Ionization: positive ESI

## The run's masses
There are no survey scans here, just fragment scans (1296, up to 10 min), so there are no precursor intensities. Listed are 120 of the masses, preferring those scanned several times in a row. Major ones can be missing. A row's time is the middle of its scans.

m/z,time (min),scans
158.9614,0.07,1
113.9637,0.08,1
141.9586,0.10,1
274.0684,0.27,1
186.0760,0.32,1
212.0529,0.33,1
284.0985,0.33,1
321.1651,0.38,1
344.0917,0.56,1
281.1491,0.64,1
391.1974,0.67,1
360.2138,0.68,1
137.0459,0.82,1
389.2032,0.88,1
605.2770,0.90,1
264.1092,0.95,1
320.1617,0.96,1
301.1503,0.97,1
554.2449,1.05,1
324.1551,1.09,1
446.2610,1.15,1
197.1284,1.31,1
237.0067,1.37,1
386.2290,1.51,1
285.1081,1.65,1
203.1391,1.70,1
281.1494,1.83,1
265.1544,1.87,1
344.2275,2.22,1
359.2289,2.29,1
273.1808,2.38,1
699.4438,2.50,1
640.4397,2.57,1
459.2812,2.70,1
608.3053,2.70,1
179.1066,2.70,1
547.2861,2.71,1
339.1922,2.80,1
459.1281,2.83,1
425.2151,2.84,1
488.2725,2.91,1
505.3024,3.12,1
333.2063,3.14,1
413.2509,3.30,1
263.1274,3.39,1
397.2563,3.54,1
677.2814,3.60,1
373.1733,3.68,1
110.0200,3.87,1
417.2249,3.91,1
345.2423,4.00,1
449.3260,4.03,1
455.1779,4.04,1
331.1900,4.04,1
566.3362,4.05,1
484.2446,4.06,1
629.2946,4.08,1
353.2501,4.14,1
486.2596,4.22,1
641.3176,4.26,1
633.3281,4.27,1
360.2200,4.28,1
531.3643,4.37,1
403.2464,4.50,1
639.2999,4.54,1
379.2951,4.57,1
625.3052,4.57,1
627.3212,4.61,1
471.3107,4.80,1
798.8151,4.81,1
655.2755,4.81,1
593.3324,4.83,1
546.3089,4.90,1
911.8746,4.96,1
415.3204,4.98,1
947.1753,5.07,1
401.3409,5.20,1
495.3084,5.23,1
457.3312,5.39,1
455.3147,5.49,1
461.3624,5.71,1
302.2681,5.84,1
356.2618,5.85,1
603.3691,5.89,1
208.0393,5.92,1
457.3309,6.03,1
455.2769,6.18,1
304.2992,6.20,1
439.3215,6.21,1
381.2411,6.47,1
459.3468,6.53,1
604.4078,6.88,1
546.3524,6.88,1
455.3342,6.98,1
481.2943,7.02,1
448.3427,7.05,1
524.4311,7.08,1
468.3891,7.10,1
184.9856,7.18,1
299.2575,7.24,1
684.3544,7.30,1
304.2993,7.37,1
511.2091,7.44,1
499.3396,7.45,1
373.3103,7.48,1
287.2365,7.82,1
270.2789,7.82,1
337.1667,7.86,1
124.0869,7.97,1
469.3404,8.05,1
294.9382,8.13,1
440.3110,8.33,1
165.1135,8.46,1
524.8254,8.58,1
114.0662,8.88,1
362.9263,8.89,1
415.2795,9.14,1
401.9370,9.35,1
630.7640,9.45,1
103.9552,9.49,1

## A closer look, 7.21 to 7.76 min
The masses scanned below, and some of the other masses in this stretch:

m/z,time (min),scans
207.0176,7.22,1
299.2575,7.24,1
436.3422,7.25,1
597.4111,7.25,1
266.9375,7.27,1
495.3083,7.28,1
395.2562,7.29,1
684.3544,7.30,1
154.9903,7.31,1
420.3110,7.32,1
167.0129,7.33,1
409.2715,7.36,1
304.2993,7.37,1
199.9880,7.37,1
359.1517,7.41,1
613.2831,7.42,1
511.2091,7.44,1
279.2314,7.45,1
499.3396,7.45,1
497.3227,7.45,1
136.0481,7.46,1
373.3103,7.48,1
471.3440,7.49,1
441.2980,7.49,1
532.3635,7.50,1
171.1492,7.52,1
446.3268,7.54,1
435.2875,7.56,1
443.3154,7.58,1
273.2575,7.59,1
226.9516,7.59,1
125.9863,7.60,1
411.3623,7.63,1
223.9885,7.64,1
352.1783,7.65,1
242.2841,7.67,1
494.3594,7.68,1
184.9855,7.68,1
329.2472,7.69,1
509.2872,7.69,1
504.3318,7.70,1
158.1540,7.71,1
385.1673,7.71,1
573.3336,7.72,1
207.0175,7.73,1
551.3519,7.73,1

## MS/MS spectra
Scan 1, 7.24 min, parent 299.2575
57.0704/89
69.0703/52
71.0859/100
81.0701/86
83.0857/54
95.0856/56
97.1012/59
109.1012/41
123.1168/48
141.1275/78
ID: Ion formula C18H35O3+; adduct and structure open. Estimated probability 1.00.

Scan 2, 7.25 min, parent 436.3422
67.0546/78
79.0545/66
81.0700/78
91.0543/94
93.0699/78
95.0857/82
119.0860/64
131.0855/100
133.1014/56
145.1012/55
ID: Ion formula C26H46NO4+; adduct and structure open. Estimated probability 0.99.

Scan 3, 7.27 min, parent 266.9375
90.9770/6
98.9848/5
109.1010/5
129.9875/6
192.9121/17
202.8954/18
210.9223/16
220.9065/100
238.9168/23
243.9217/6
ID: Reads as inorganic or metal-containing ion. Estimated probability 0.80.

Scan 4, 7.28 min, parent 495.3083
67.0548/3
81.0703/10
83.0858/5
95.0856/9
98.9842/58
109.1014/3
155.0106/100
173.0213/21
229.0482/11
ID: Ion C24H48O8P+, likely [M+H]+ of C24H47O8P; structure open. Estimated probability 0.99.

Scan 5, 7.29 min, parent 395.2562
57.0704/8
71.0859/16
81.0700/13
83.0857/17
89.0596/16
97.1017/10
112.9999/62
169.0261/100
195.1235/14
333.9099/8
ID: Tentative formulas, best first: C19H40O6P+ 0.52. The first would be C19H39O6P as [M+H]+. Low-mass fragments fit 97.1017 C7H13+, 89.0596 C4H9O2+, 83.0857 C6H11+, 81.0700 C6H9+, 71.0859 C5H11+.

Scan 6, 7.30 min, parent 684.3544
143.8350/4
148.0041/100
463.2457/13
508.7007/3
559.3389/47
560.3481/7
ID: Best ion formula, uncertain: C36H55NNaO8S+. This ion alone may not settle the call. Estimated probability 0.69.

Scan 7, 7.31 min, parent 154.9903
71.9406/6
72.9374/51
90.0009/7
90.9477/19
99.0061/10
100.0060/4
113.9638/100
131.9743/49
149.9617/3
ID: Reads as inorganic or metal-containing ion. Estimated probability 0.80.

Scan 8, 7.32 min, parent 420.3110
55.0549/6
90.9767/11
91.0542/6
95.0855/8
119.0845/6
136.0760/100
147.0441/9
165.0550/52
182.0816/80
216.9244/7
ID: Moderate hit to Tyr-C16:0, CCCCCCCCCCCCCCCC(=O)NC(Cc1ccc(O)cc1)C(=O)O; C25H41NO4 as [M+H]+. The formula is firmer than the structure. Branching and double-bond position are not determined by this spectrum.

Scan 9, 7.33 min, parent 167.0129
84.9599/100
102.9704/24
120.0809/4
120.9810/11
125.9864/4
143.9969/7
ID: Reads as inorganic or metal-containing ion. Estimated probability 0.80.

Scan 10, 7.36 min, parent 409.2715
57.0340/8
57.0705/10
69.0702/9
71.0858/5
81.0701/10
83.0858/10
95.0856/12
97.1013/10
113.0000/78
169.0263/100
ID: Ion C20H42O6P+, likely [M+H]+ of C20H41O6P; structure open. Estimated probability 0.89.
Possible structures for C20H41O6P [M+H]+ (probability): 0.19 CCCCCCCCCCCCCCCC1OCC(COP(=O)(O)OC)O1 (in silico); 0.81 none of these

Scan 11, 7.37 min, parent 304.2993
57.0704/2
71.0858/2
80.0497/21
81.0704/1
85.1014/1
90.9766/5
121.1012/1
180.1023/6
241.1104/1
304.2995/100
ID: Cetylpyridinium, CCCCCCCCCCCCCCCC[n+]1ccccc1 or a close isomer (C21H38N, [M]+). Estimated probability 0.90. Likely class: Pyridines and derivatives.

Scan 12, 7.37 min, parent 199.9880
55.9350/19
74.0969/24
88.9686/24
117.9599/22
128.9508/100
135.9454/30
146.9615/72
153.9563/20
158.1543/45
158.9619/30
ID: Reads as inorganic or metal-containing ion. Estimated probability 0.80.

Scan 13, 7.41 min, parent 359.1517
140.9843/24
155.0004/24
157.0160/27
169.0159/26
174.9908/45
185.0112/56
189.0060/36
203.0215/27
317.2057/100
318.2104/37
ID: Reads as metal adduct ion. A better scan would help confirm this. Estimated probability 0.62.

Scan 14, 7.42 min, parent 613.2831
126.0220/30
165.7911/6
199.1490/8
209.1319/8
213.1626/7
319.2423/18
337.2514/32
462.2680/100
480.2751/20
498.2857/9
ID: Tentatively 3-Sulfocholyltaurine, CC(CCC(=O)NCCS(=O)(=O)O)C1CCC2C3C(O)CC4CC(OS(=O)(=O)O)CCC4(C)C3CC(O)C12C or a related isomer (C26H45NO10S2, [M+NH4]+). Estimated probability 0.52.
Possible structures for C26H45NO10S2 [M+NH4]+ (probability): 0.28 3-Sulfocholyltaurine, CC(CCC(=O)NCCS(=O)(=O)O)C1CCC2C3C(O)CC4CC(OS(=O)(=O)O)CCC4(C)C3CC(O)C12C; 0.14 CC(CCC(=O)NCCS(=O)(=O)O)C1CCC2C3C(OS(=O)(=O)O)CC4CC(O)CCC4(C)C3CC(O)C12C; 0.03 CC(CCC(=O)NCCS(=O)(=O)O)C1CCC2C3C(O)CC4CC(O)CCC4(C)C3CC(OS(=O)(=O)O)C12C (in silico); 0.55 none of these

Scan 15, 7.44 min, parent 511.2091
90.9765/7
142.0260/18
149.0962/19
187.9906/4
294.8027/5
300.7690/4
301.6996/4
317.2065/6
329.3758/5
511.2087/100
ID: Best ion formula, uncertain: C30H32NaO6+. A better scan would help confirm this.

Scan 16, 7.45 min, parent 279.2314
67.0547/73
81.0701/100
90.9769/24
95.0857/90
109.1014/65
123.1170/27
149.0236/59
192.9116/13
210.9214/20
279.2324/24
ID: Ion formula C18H31O2+; adduct and structure open. Estimated probability 1.00.

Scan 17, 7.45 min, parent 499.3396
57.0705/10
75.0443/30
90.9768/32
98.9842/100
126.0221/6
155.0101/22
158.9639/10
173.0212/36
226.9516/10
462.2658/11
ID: A weak lead: LPG O-18:0, C24H51O8P, [M+H]+. Estimated probability 0.54.

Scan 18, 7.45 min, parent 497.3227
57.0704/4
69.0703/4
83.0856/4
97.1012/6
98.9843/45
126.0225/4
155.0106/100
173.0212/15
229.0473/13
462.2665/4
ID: [M+H]+ of LPG O-18:1, C24H49O8P. Estimated probability 0.94.

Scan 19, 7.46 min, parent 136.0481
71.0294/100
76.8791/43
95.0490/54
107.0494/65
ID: Best ion formula, uncertain: C4H7N3NaO+. This ion alone may not settle the call.

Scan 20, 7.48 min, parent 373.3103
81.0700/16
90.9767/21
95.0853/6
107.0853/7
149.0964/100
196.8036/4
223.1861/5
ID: Tentative formulas, best first: C25H41O2+ 0.75. Low-mass fragments fit 149.0964 C10H13O+, 107.0853 C8H11+, 95.0853 C7H11+, 81.0700 C6H9+.

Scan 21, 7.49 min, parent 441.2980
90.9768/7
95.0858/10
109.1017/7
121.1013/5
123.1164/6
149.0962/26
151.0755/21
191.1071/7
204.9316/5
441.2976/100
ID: Ion C26H42NaO4+, likely [M+Na]+ of C26H42O4; structure open. A better scan would help confirm this. Estimated probability 0.86.
Possible structures for C26H42O4 [M+Na]+ (probability): 0.32 Maxacalcitol, C=C1C(=CC=C2CCCC3(C)C2CCC3C(C)OCCC(C)(C)O)CC(O)CC1O; 0.08 CCC1C(=O)C2C3CCC(C(C)CCC(=O)O)C3(C)CCC2C2(C)CCC(O)CC12; 0.05 CC(CCCC(C)(C)O)C1CCC2C(=CC=C3CC(O)CC(O)C3=O)CCCC21C; 0.55 none of these

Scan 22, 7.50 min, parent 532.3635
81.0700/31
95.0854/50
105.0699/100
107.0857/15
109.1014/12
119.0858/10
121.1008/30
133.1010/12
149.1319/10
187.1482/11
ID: Best ion formula, uncertain: C31H50NO6+. Estimated probability 0.60.

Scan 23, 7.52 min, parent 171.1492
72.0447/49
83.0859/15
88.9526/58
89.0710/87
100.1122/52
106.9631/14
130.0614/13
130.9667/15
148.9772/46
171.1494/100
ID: Ion C9H19N2O+, likely [M+H]+ of C9H18N2O; structure open. Estimated probability 0.89.
Possible structures for C9H18N2O [M+H]+ (probability): 0.32 3-Cyclohexyl-1,1-dimethylurea, CN(C)C(=O)NC1CCCCC1; 0.04 1-Cyclohexyl-3-ethylurea, CCNC(=O)NC1CCCCC1; 0.64 none of these

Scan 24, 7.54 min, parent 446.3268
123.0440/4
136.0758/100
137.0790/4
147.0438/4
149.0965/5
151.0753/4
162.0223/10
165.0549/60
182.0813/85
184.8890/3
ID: Ion formula C27H44NO4+; adduct and structure open. Estimated probability 1.00. Likely class: Carboxylic acids and derivatives.

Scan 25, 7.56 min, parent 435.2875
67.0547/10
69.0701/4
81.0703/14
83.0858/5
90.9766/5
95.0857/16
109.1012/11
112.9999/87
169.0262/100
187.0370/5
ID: Ion C22H44O6P+, likely [M+H]+ of C22H43O6P; structure open. Estimated probability 0.98.
Possible structures for C22H43O6P [M+H]+ (probability): 0.15 CCCCCCCCC=CCCCCCCC=COCC(O)COP(=O)(O)OC (in silico); 0.85 none of these

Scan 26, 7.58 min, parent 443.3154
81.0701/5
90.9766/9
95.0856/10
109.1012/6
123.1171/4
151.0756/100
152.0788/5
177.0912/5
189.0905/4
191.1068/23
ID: Ion C28H43O4+, likely [M+H]+ of C28H42O4; structure open. Estimated probability 0.92.
Possible structures for C28H42O4 [M+H]+ (probability): 0.14 CC(=CCCC1(C)CCc2c(C)c(O)cc(C)c2O1)CCC=C(C)CCCC(C)C(=O)O; 0.10 CC(=CCCC1(C)CCc2cc(O)c(C)c(C)c2O1)CCC=C(C)CCCC(C)C(=O)O (in silico); 0.08 COC(=O)C(C)CCCC(C)=CCCC(C)=CCCC1(C)CCc2cc(O)cc(C)c2O1; 0.07 COc1cc(C)c2c(c1)CCC(C)(CCC=C(C)CCC=C(C)CCCC(C)C(=O)O)O2; 0.61 none of these

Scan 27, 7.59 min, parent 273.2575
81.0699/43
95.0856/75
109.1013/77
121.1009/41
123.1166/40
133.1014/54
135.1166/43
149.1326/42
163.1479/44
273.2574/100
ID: Ion formula C20H33+; adduct and structure open. Estimated probability 1.00.

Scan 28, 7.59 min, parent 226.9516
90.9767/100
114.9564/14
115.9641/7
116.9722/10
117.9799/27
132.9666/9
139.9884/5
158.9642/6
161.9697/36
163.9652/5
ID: Reads as salt cluster ion. Estimated probability 0.80.

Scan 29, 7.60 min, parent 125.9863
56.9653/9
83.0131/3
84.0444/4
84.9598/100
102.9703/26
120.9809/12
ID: Probably not a sample metabolite as such: calcium adduct ion, CaC3H4NO2+. Estimated probability 0.65.

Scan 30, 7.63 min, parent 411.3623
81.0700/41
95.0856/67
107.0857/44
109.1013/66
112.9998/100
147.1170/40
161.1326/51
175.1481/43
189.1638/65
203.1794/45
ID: Ion formula C29H47O+; adduct and structure open. Estimated probability 1.00. Likely class: Prenol lipids.

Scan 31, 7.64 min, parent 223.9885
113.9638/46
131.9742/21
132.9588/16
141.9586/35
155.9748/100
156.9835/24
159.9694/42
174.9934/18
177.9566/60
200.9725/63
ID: Reads as inorganic or metal-containing ion. Estimated probability 0.80.

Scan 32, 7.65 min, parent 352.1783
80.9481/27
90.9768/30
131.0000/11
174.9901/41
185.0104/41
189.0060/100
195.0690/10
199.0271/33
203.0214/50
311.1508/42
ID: Reads as metal adduct ion. Estimated probability 0.76.

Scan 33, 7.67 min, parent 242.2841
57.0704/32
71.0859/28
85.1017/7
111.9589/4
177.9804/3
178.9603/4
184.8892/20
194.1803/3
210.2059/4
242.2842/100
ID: Ion formula C16H36N+; adduct and structure open. Estimated probability 0.97. Likely class: Organonitrogen compounds. A better scan would help confirm this.

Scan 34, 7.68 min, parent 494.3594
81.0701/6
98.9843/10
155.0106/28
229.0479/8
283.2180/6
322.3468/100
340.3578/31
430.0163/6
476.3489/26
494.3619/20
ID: Probably LPE O-20:1, C25H52NO6P, as [M+H]+. Estimated probability 0.87.

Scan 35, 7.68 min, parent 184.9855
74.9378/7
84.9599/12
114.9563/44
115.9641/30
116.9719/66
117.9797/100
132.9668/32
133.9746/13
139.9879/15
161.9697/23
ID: Reads as inorganic or metal-containing ion. Estimated probability 0.80.

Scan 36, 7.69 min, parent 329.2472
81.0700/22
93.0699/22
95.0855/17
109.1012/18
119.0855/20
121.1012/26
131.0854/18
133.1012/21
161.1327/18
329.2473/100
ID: Ion formula C22H33O2+; adduct and structure open. Estimated probability 1.00.

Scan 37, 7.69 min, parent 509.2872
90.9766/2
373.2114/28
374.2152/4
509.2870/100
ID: Ion formula C29H42NaO6+; adduct and structure open. This ion alone may not settle the call.

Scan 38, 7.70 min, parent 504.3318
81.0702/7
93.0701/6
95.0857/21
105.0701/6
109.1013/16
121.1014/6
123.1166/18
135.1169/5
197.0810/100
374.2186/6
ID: Ion C29H46NO6+, likely [M+NH4]+ of C29H42O6; structure open. Estimated probability 0.86.

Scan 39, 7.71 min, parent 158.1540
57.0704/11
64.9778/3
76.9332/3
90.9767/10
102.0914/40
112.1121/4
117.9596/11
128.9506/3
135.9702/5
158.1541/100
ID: Ion C9H20NO+, likely [M+H]+ of C9H19NO; structure open. Estimated probability 0.87.

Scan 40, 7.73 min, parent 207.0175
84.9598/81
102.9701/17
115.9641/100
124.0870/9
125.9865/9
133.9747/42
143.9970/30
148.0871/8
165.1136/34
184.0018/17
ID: Reads as inorganic or metal-containing ion. A better scan would help confirm this. Estimated probability 0.78.

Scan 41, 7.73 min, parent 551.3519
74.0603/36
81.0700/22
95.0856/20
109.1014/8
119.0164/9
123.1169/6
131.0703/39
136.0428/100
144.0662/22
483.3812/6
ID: Tentative formulas, best first: C30H51N2O5S+ 0.53. Low-mass fragments fit 144.0662 C6H10NO3+, 131.0703 C6H11O3+, 95.0856 C7H11+, 81.0700 C6H9+, 74.0603 C3H8NO+.

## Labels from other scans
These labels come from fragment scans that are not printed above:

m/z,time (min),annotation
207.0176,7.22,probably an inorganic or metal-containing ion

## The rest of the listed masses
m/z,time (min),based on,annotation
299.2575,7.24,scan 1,C18H35O3+
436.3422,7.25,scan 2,C26H46NO4+
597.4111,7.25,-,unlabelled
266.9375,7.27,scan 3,probably an inorganic or metal-containing ion
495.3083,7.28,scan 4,probably C24H47O8P [M+H]+
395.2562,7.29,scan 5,unlabelled
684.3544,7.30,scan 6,tentatively C36H55NNaO8S+
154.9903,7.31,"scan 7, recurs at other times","probably an inorganic or metal-containing ion (perhaps background, or a peak's tail)"
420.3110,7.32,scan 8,"tentatively Tyr-C16:0 or an isomer, C25H41NO4 [M+H]+"
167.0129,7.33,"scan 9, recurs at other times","probably an inorganic or metal-containing ion (perhaps background, or a peak's tail)"
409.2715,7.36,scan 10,probably C20H41O6P [M+H]+
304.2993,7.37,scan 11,"Cetylpyridinium or an isomer, C21H38N [M]+, usually a lab contaminant"
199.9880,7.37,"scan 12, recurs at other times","probably an inorganic or metal-containing ion (perhaps background, or a peak's tail)"
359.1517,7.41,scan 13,probably a metal adduct ion
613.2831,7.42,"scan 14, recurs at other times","tentatively 3-Sulfocholyltaurine or an isomer, C26H45NO10S2 [M+NH4]+ (perhaps background, or a peak's tail)"
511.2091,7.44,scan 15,tentatively C30H32NaO6+
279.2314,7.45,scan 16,C18H31O2+
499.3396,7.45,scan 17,"tentatively LPG O-18:0, C24H51O8P [M+H]+"
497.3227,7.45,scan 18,"LPG O-18:1, C24H49O8P [M+H]+"
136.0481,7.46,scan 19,tentatively C4H7N3NaO+
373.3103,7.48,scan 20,unlabelled
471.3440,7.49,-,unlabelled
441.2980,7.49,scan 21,probably C26H42O4 [M+Na]+
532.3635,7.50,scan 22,tentatively C31H50NO6+
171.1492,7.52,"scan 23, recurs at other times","probably C9H18N2O [M+H]+ (perhaps background, or a peak's tail)"
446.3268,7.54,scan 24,C27H44NO4+
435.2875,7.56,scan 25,probably C22H43O6P [M+H]+
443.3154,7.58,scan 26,probably C28H42O4 [M+H]+
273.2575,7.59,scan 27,C20H33+
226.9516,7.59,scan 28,probably a salt cluster ion
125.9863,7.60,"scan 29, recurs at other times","probably a calcium adduct ion (perhaps background, or a peak's tail)"
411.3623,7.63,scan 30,C29H47O+
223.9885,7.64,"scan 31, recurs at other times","probably an inorganic or metal-containing ion (perhaps background, or a peak's tail)"
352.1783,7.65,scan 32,probably a metal adduct ion
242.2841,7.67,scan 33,probably C16H36N+
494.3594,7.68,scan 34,"likely LPE O-20:1, C25H52NO6P [M+H]+"
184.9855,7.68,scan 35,probably an inorganic or metal-containing ion
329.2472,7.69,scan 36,C22H33O2+
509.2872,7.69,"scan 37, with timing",probably [M+Na]+ of the molecule that gives 504.3318 (C29H42O6)
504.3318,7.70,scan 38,probably C29H42O6 [M+NH4]+
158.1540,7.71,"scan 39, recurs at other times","probably C9H19NO [M+H]+ (perhaps background, or a peak's tail)"
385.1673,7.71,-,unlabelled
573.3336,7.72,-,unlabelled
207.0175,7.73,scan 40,probably an inorganic or metal-containing ion
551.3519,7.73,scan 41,unlabelled

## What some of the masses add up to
- At 7.70 min, 2 masses probably come from one molecule, C29H42O6: 504.3318 [M+NH4]+ and 509.2872 [M+Na]+.